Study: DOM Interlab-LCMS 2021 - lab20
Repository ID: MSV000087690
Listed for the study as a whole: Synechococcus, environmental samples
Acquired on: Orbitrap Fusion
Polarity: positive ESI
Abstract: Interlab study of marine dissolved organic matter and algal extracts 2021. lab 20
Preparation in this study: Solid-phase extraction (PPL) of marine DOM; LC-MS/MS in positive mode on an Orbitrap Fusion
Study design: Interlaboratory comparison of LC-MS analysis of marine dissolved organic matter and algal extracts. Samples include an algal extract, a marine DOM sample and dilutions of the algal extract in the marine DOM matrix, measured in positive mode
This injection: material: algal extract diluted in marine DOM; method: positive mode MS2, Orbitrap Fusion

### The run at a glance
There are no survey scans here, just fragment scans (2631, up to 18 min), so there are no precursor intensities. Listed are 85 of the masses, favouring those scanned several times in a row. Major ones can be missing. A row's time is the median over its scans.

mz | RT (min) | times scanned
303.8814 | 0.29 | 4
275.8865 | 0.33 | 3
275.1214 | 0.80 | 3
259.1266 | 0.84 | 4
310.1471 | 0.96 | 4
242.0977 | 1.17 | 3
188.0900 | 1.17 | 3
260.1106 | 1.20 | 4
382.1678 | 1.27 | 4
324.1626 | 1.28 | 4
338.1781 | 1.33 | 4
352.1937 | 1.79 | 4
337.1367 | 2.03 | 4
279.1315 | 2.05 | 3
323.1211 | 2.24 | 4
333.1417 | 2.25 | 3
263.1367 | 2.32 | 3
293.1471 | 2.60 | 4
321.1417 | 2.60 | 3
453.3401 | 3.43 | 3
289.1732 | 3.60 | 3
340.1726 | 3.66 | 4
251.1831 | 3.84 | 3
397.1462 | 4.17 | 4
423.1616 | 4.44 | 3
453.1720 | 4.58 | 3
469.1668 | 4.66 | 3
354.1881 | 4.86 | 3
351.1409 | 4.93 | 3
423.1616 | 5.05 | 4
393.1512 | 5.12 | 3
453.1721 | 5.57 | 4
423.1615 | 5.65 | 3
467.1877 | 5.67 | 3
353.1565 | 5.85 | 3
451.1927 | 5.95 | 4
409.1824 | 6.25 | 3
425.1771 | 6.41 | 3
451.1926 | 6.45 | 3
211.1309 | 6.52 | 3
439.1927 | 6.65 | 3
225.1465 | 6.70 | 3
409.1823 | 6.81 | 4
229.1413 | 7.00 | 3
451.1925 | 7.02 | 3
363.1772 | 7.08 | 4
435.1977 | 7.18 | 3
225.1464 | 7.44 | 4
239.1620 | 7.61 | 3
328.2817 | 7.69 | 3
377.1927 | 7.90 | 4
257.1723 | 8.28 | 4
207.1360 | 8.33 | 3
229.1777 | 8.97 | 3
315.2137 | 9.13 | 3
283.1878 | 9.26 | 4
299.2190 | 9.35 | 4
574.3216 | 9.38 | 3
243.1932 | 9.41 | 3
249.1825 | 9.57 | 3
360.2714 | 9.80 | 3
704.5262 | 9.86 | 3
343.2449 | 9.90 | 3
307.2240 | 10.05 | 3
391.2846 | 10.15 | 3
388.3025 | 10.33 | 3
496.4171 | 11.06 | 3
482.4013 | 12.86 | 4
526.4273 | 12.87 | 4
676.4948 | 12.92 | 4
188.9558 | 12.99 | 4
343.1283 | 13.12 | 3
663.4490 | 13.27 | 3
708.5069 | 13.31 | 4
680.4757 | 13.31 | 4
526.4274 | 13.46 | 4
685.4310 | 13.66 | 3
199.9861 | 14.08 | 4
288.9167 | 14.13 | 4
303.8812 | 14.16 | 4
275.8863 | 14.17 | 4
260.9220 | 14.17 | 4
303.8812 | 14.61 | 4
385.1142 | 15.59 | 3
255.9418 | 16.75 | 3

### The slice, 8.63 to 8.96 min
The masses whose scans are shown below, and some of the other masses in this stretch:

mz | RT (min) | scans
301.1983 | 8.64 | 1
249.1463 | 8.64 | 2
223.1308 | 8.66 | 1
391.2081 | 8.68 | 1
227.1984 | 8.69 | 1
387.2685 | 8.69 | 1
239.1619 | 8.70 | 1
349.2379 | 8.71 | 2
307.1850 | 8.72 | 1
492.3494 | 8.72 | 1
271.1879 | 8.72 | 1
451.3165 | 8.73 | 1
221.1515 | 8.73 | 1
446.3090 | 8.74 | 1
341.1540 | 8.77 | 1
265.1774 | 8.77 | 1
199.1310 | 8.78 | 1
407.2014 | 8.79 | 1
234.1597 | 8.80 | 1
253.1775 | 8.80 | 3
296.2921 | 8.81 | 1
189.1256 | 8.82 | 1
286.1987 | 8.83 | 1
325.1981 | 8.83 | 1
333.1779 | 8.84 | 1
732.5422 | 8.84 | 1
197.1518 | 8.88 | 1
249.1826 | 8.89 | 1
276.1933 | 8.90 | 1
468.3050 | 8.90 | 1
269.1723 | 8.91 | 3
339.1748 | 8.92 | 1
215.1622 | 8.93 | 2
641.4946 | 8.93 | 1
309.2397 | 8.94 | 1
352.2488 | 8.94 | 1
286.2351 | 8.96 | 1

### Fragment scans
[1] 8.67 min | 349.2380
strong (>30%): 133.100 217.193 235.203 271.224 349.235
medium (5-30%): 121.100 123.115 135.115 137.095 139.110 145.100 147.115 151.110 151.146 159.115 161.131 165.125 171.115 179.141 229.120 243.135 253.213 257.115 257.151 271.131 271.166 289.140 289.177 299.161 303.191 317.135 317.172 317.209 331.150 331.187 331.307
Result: Fragments with one fitting formula: 171.115 C13H15+, 161.131 C12H17+, 159.115 C12H15+, 151.146 C11H19+, 147.115 C11H15+, 145.100 C11H13+, 139.110 C9H15O+, 137.095 C9H13O+, 135.115 C10H15+, 133.100 C10H13+, 123.115 C9H15+, 121.100 C9H13+.

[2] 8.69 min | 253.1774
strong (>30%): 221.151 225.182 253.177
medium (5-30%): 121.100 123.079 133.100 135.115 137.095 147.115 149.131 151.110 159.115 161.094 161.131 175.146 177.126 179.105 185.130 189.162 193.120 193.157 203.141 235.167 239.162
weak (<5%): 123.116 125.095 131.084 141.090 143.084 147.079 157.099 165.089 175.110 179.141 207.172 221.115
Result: Composition C15H25O3+; not identified further. Estimated probability 1.00.
Assigned peaks: m/z 121.100 C9H13+; m/z 123.079 C8H11O+; m/z 123.116 C9H15+; m/z 125.095 C8H13O+; m/z 131.084 C10H11+; m/z 133.100 C10H13+; m/z 135.115 C10H15+; m/z 137.095 C9H13O+; m/z 141.090 C8H13O2+; m/z 147.115 C11H15+; m/z 149.131 C11H17+; m/z 151.110 C10H15O+; m/z 157.099 C12H13+; m/z 159.115 C12H15+; m/z 161.131 C12H17+ loss of C3H8O3; m/z 165.089 C10H13O2+ loss of C5H12O; m/z 175.110 C12H15O+; m/z 175.146 C13H19+ loss of C2H6O3; m/z 177.126 C12H17O+ loss of C3H8O2; m/z 179.105 C11H15O2+ loss of C4H10O; m/z 179.141 C12H19O+ loss of C3H6O2; m/z 185.130 C14H17+; m/z 189.162 C14H21+ loss of CH2O2 + H2O; m/z 193.120 C12H17O2+ loss of C3H8O; m/z 193.157 C13H21O+ loss of C2H4O2; m/z 203.141 C14H19O+; m/z 207.172 C14H23O+ loss of CH2O2; m/z 221.151 C14H21O2+ loss of CH4O; m/z 225.182 C14H25O2+ loss of CO; m/z 235.167 C15H23O2+ loss of H2O; m/z 239.162 C14H23O3+ loss of CH2; m/z 253.177 C15H25O3+ precursor

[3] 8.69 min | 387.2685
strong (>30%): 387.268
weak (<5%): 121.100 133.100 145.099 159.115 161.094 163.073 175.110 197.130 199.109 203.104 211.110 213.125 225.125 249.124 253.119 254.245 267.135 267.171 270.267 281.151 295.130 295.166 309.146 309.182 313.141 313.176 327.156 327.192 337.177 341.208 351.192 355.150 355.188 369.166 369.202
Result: Fragments with one fitting formula: 159.115 C12H15+, 145.099 C11H13+, 133.100 C10H13+, 121.100 C9H13+.

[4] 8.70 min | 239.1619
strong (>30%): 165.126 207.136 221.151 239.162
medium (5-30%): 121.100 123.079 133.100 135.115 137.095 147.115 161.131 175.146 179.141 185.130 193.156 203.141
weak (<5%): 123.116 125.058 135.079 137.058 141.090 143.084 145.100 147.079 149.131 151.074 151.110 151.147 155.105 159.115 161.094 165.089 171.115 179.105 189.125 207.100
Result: Composition C14H23O3+; not identified further. Estimated probability 1.00.
Assigned peaks: m/z 121.100 C9H13+; m/z 123.079 C8H11O+; m/z 133.100 C10H13+; m/z 135.115 C10H15+; m/z 137.095 C9H13O+; m/z 147.115 C11H15+ loss of C3H8O3; m/z 161.131 C12H17+ loss of C2H6O3; m/z 165.126 C11H17O+ loss of C3H6O2; m/z 175.146 C13H19+ loss of CH2O2 + H2O; m/z 179.141 C12H19O+ loss of C2H4O2; m/z 185.130 C14H17+ loss of 3 H2O; m/z 189.125 C13H17O+; m/z 193.156 C13H21O+ loss of CH2O2; m/z 203.141 C14H19O+ loss of 2 H2O; m/z 207.136 C13H19O2+ loss of CH4O; m/z 221.151 C14H21O2+ loss of H2O; m/z 239.162 C14H23O3+ precursor

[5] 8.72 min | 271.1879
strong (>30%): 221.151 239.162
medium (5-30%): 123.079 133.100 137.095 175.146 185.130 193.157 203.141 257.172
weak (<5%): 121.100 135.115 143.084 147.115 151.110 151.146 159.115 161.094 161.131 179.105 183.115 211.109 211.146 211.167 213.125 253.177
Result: C15H27O4+; most likely C15H26O4 as [M+H]+. No structure assigned. Estimated probability 0.99.
Assigned peaks: m/z 123.079 C8H11O+; m/z 133.100 C10H13+; m/z 137.095 C9H13O+; m/z 147.115 C11H15+; m/z 161.131 C12H17+; m/z 175.146 C13H19+; m/z 185.130 C14H17+; m/z 193.157 C13H21O+ loss of C2H6O3; m/z 203.141 C14H19O+; m/z 221.151 C14H21O2+; m/z 239.162 C14H23O3+ loss of CH4O; m/z 253.177 C15H25O3+ loss of H2O; m/z 257.172 C14H25O4+ loss of CH2

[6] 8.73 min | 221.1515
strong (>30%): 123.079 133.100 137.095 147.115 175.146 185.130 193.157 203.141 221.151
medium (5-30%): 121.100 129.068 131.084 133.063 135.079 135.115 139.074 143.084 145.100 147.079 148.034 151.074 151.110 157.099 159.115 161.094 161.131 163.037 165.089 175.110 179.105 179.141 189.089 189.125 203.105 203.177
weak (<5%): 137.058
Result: Composition C14H21O2+; not identified further. Estimated probability 1.00.
Assigned peaks: m/z 121.100 C9H13+; m/z 123.079 C8H11O+ loss of C6H10O; m/z 131.084 C10H11+ loss of C4H10O2; m/z 133.063 C9H9O+ loss of C5H12O; m/z 133.100 C10H13+ loss of C4H8O2; m/z 135.079 C9H11O+ loss of C5H10O; m/z 135.115 C10H15+ loss of C4H6O2; m/z 137.058 C8H9O2+ loss of C6H12; m/z 137.095 C9H13O+ loss of C5H8O; m/z 139.074 C8H11O2+ loss of C6H10; m/z 143.084 C11H11+; m/z 145.100 C11H13+ loss of C3H8O2; m/z 147.079 C10H11O+ loss of C4H10O; m/z 147.115 C11H15+ loss of C3H6O2; m/z 151.074 C9H11O2+ loss of C5H10; m/z 151.110 C10H15O+ loss of C4H6O; m/z 157.099 C12H13+; m/z 159.115 C12H15+ loss of C2H6O2; m/z 161.094 C11H13O+ loss of C3H8O; m/z 161.131 C12H17+ loss of C2H4O2; m/z 165.089 C10H13O2+ loss of C4H8; m/z 175.110 C12H15O+ loss of C2H6O; m/z 175.146 C13H19+ loss of CH2O2; m/z 179.105 C11H15O2+ loss of C3H6; m/z 179.141 C12H19O+ loss of C2H2O; m/z 185.130 C14H17+ loss of 2 H2O; m/z 189.125 C13H17O+ loss of CH4O; m/z 193.157 C13H21O+ loss of CO; m/z 203.141 C14H19O+ loss of H2O; m/z 221.151 C14H21O2+ precursor

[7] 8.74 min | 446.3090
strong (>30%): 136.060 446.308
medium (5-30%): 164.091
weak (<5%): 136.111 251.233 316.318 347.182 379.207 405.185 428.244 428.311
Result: Fragments with one fitting formula: 164.091 C7H10N5+, 136.060 C5H6N5+. Commonly read as 136.060 (protonated adenine), though other structures fit. Tentative formulas, best first: C24H40N5O3+ 0.16.

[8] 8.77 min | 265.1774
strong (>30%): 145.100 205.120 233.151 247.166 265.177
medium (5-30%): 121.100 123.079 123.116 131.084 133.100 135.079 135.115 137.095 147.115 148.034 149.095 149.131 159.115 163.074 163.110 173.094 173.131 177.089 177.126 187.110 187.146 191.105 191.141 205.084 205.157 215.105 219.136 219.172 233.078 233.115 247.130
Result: Composition C16H25O3+; not identified further. Estimated probability 1.00.
Assigned peaks: m/z 121.100 C9H13+; m/z 123.079 C8H11O+; m/z 123.116 C9H15+; m/z 131.084 C10H11+; m/z 133.100 C10H13+; m/z 135.079 C9H11O+; m/z 135.115 C10H15+; m/z 137.095 C9H13O+; m/z 145.100 C11H13+; m/z 147.115 C11H15+; m/z 149.095 C10H13O+; m/z 149.131 C11H17+; m/z 159.115 C12H15+; m/z 163.074 C10H11O2+; m/z 163.110 C11H15O+; m/z 173.131 C13H17+ loss of C3H8O3; m/z 177.089 C11H13O2+ loss of C5H12O; m/z 177.126 C12H17O+ loss of C4H8O2; m/z 187.110 C13H15O+; m/z 187.146 C14H19+ loss of C2H6O3; m/z 191.105 C12H15O2+ loss of C4H10O; m/z 191.141 C13H19O+ loss of C3H6O2; m/z 205.120 C13H17O2+ loss of C3H8O; m/z 205.157 C14H21O+ loss of C2H4O2; m/z 219.136 C14H19O2+ loss of C2H6O; m/z 219.172 C15H23O+ loss of CH2O2; m/z 233.151 C15H21O2+ loss of CH4O; m/z 247.166 C16H23O2+ loss of H2O; m/z 265.177 C16H25O3+ precursor

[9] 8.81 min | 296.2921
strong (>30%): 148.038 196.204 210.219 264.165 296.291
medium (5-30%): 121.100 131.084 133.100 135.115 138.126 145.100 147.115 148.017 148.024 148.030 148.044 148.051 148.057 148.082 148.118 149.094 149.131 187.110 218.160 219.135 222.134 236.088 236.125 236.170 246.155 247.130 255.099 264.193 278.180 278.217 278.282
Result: Composition C19H38NO+; not identified further. This scan alone may not settle the call.

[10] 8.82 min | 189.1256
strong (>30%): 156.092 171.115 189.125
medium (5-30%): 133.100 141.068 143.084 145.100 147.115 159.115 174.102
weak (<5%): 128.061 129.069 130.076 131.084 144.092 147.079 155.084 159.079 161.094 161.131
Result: Composition C13H17O+; not identified further. Estimated probability 1.00.
Assigned peaks: m/z 133.100 C10H13+ loss of C3H4O; m/z 141.068 C11H9+; m/z 143.084 C11H11+ loss of C2H6O; m/z 145.100 C11H13+ loss of C2H4O; m/z 147.079 C10H11O+ loss of C3H6; m/z 147.115 C11H15+ loss of C2H2O; m/z 156.092 C12H12+•; m/z 159.079 C11H11O+ loss of C2H6; m/z 159.115 C12H15+ loss of CH2O; m/z 171.115 C13H15+ loss of H2O; m/z 189.125 C13H17O+ precursor

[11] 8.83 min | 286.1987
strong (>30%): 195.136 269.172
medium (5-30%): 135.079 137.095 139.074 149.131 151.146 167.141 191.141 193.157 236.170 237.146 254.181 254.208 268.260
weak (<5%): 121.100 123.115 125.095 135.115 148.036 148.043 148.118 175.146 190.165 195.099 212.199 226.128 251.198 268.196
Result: Composition C15H28NO4+; not identified further. Estimated probability 1.00.
Assigned peaks: m/z 135.079 C9H11O+; m/z 137.095 C9H13O+; m/z 139.074 C8H11O2+; m/z 149.131 C11H17+; m/z 151.146 C11H19+; m/z 167.141 C11H19O+; m/z 191.141 C13H19O+; m/z 193.157 C13H21O+ loss of C2H7NO3; m/z 195.136 C12H19O2+ loss of C3H9NO2; m/z 237.146 C14H21O3+; m/z 269.172 C15H25O4+ loss of NH3

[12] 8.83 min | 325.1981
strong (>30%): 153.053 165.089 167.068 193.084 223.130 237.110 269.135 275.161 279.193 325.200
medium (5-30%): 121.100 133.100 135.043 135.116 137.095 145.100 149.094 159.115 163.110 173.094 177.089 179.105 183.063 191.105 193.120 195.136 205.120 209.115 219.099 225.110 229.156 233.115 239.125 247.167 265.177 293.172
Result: Composition C18H29O5+; not identified further. Estimated probability 1.00.
Assigned peaks: m/z 121.100 C9H13+; m/z 133.100 C10H13+; m/z 135.043 C8H7O2+; m/z 135.116 C10H15+; m/z 137.095 C9H13O+; m/z 145.100 C11H13+; m/z 149.094 C10H13O+; m/z 153.053 C8H9O3+; m/z 159.115 C12H15+; m/z 163.110 C11H15O+; m/z 165.089 C10H13O2+; m/z 167.068 C9H11O3+; m/z 173.094 C12H13O+; m/z 177.089 C11H13O2+; m/z 179.105 C11H15O2+; m/z 183.063 C9H11O4+; m/z 191.105 C12H15O2+; m/z 193.084 C11H13O3+; m/z 193.120 C12H17O2+; m/z 195.136 C12H19O2+; m/z 205.120 C13H17O2+; m/z 209.115 C12H17O3+; m/z 223.130 C13H19O3+; m/z 225.110 C12H17O4+; m/z 229.156 C16H21O+; m/z 237.110 C13H17O4+ loss of C5H12O; m/z 239.125 C13H19O4+ loss of C5H10O; m/z 247.167 C16H23O2+ loss of C2H6O3; m/z 265.177 C16H25O3+ loss of C2H4O2; m/z 269.135 C14H21O5+ loss of C4H8; m/z 275.161 C17H23O3+; m/z 279.193 C17H27O3+ loss of CH2O2; m/z 293.172 C17H25O4+ loss of CH4O; m/z 325.200 C18H29O5+ precursor

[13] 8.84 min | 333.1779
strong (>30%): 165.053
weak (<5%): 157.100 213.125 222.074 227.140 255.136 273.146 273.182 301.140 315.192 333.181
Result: [M+H]+ of C18H24N2O4; probably Isoxaben, CCC(C)(CC)c1cc(NC(=O)c2c(OC)cccc2OC)on1 or a near isomer. Estimated probability 0.83.
Assigned peaks: m/z 165.053 C9H9O3+; m/z 333.181 C18H25N2O4+ precursor
Candidates for C18H24N2O4 [M+H]+, with the chance of each: Isoxaben, CCC(C)(CC)c1cc(NC(=O)c2c(OC)cccc2OC)on1, p=18%; other, p=82%

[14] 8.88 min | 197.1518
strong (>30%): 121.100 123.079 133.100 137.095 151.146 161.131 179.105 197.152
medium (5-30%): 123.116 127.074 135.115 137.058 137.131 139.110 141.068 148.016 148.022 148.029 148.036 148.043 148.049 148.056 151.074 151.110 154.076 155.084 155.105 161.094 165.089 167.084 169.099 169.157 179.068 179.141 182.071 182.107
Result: Composition C12H21O2+; not identified further. Estimated probability 1.00.
Assigned peaks: m/z 121.100 C9H13+ loss of C3H8O2; m/z 123.079 C8H11O+ loss of C4H10O; m/z 123.116 C9H15+ loss of C3H6O2; m/z 127.074 C7H11O2+ loss of C5H10; m/z 133.100 C10H13+; m/z 135.115 C10H15+ loss of C2H6O2; m/z 137.095 C9H13O+ loss of C3H8O; m/z 137.131 C10H17+ loss of C2H4O2; m/z 139.110 C9H15O+ loss of C3H6O; m/z 151.110 C10H15O+ loss of C2H6O; m/z 151.146 C11H19+ loss of CH2O2; m/z 155.105 C9H15O2+ loss of C3H6; m/z 161.131 C12H17+ loss of 2 H2O; m/z 169.157 C11H21O+ loss of CO; m/z 179.141 C12H19O+ loss of H2O; m/z 197.152 C12H21O2+ precursor

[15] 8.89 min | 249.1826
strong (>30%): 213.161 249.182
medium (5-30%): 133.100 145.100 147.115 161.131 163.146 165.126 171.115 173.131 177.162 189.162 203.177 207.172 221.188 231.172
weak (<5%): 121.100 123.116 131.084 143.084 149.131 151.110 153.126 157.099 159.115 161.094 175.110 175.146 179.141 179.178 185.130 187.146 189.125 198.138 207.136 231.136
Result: Composition C16H25O2+; not identified further. Estimated probability 1.00.
Assigned peaks: m/z 121.100 C9H13+; m/z 123.116 C9H15+; m/z 131.084 C10H11+; m/z 133.100 C10H13+; m/z 145.100 C11H13+; m/z 147.115 C11H15+; m/z 149.131 C11H17+; m/z 151.110 C10H15O+ loss of C6H10O; m/z 153.126 C10H17O+ loss of C6H8O; m/z 159.115 C12H15+ loss of C4H10O2; m/z 161.094 C11H13O+ loss of C5H12O; m/z 161.131 C12H17+ loss of C4H8O2; m/z 163.146 C12H19+ loss of C4H6O2; m/z 165.126 C11H17O+ loss of C5H8O; m/z 171.115 C13H15+; m/z 173.131 C13H17+ loss of C3H8O2; m/z 175.110 C12H15O+ loss of C4H10O; m/z 175.146 C13H19+ loss of C3H6O2; m/z 177.162 C13H21+ loss of C3H4O2; m/z 179.141 C12H19O+ loss of C4H6O; m/z 179.178 C13H23+ loss of C3H2O2; m/z 185.130 C14H17+; m/z 187.146 C14H19+ loss of C2H6O2; m/z 189.125 C13H17O+ loss of C3H8O; m/z 189.162 C14H21+ loss of C2H4O2; m/z 198.138 C15H18+•; m/z 203.177 C15H23+ loss of CH2O2; m/z 207.136 C13H19O2+ loss of C3H6; m/z 207.172 C14H23O+ loss of C2H2O; m/z 213.161 C16H21+ loss of 2 H2O; m/z 221.188 C15H25O+ loss of CO; m/z 231.172 C16H23O+ loss of H2O; m/z 249.182 C16H25O2+ precursor

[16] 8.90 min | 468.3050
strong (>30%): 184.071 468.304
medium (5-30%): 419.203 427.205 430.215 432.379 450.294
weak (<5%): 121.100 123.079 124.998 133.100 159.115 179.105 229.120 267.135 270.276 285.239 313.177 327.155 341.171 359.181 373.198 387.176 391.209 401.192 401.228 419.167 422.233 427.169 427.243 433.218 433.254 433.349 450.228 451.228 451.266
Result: Tentative composition C22H47NO7P+. Estimated probability 0.85. Class: Glycerophospholipids.
Assigned peaks: m/z 184.071 C5H15NO4P+; m/z 450.294 C22H45NO6P+ loss of H2O; m/z 468.304 C22H47NO7P+ precursor

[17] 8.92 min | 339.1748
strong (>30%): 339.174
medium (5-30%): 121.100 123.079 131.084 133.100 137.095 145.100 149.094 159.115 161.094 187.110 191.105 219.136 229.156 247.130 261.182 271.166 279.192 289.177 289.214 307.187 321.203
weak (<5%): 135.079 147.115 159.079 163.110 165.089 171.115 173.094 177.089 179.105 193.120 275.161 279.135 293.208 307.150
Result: Tentative composition C16H28NaO6+. This ion alone may not settle the call. Estimated probability 0.83.
Assigned peaks: m/z 121.100 C9H13+; m/z 123.079 C8H11O+; m/z 131.084 C10H11+; m/z 133.100 C10H13+; m/z 135.079 C9H11O+; m/z 137.095 C9H13O+; m/z 145.100 C11H13+; m/z 147.115 C11H15+; m/z 149.094 C10H13O+; m/z 159.079 C11H11O+; m/z 159.115 C12H15+; m/z 161.094 C11H13O+; m/z 163.110 C11H15O+; m/z 165.089 C10H13O2+; m/z 171.115 C13H15+; m/z 173.094 C12H13O+; m/z 177.089 C11H13O2+; m/z 179.105 C11H15O2+; m/z 187.110 C13H15O+; m/z 193.120 C12H17O2+; m/z 219.136 C14H19O2+; m/z 247.130 C15H19O3+; m/z 339.174 C16H28NaO6+ precursor

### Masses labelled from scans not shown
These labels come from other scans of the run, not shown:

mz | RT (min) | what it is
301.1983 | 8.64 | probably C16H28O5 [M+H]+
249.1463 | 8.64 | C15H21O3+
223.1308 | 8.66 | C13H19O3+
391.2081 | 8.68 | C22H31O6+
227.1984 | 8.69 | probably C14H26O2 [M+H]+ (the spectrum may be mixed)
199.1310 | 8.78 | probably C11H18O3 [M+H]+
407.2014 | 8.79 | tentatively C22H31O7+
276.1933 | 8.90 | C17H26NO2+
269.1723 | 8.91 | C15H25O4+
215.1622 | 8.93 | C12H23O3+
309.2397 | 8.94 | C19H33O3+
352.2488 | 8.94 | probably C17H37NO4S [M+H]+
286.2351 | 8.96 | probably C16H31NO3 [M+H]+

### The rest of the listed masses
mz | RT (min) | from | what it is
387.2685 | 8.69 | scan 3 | no label
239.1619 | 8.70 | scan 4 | C14H23O3+
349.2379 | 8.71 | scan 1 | no label
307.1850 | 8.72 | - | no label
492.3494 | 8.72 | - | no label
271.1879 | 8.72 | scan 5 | probably C15H26O4 [M+H]+
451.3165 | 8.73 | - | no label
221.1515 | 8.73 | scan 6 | C14H21O2+
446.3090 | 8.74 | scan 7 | no label
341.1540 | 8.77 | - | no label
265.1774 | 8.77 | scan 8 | C16H25O3+
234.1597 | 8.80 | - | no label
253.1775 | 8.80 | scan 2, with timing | probably [M+H-H2O]+ of the molecule that gives 271.1879 (C15H26O4)
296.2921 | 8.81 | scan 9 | probably C19H38NO+
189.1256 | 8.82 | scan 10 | C13H17O+
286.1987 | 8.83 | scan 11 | C15H28NO4+
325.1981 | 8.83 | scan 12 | C18H29O5+
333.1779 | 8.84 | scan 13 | likely Isoxaben or an isomer, C18H24N2O4 [M+H]+
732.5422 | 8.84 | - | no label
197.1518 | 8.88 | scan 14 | C12H21O2+
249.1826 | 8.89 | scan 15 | C16H25O2+
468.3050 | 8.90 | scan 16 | tentatively C22H47NO7P+
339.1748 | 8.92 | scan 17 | tentatively C16H28NaO6+
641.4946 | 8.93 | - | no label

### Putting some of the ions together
- At 8.72 min, 2 masses probably come from one molecule, C15H26O4: 271.1879 [M+H]+ and 253.1775 [M+H-H2O]+.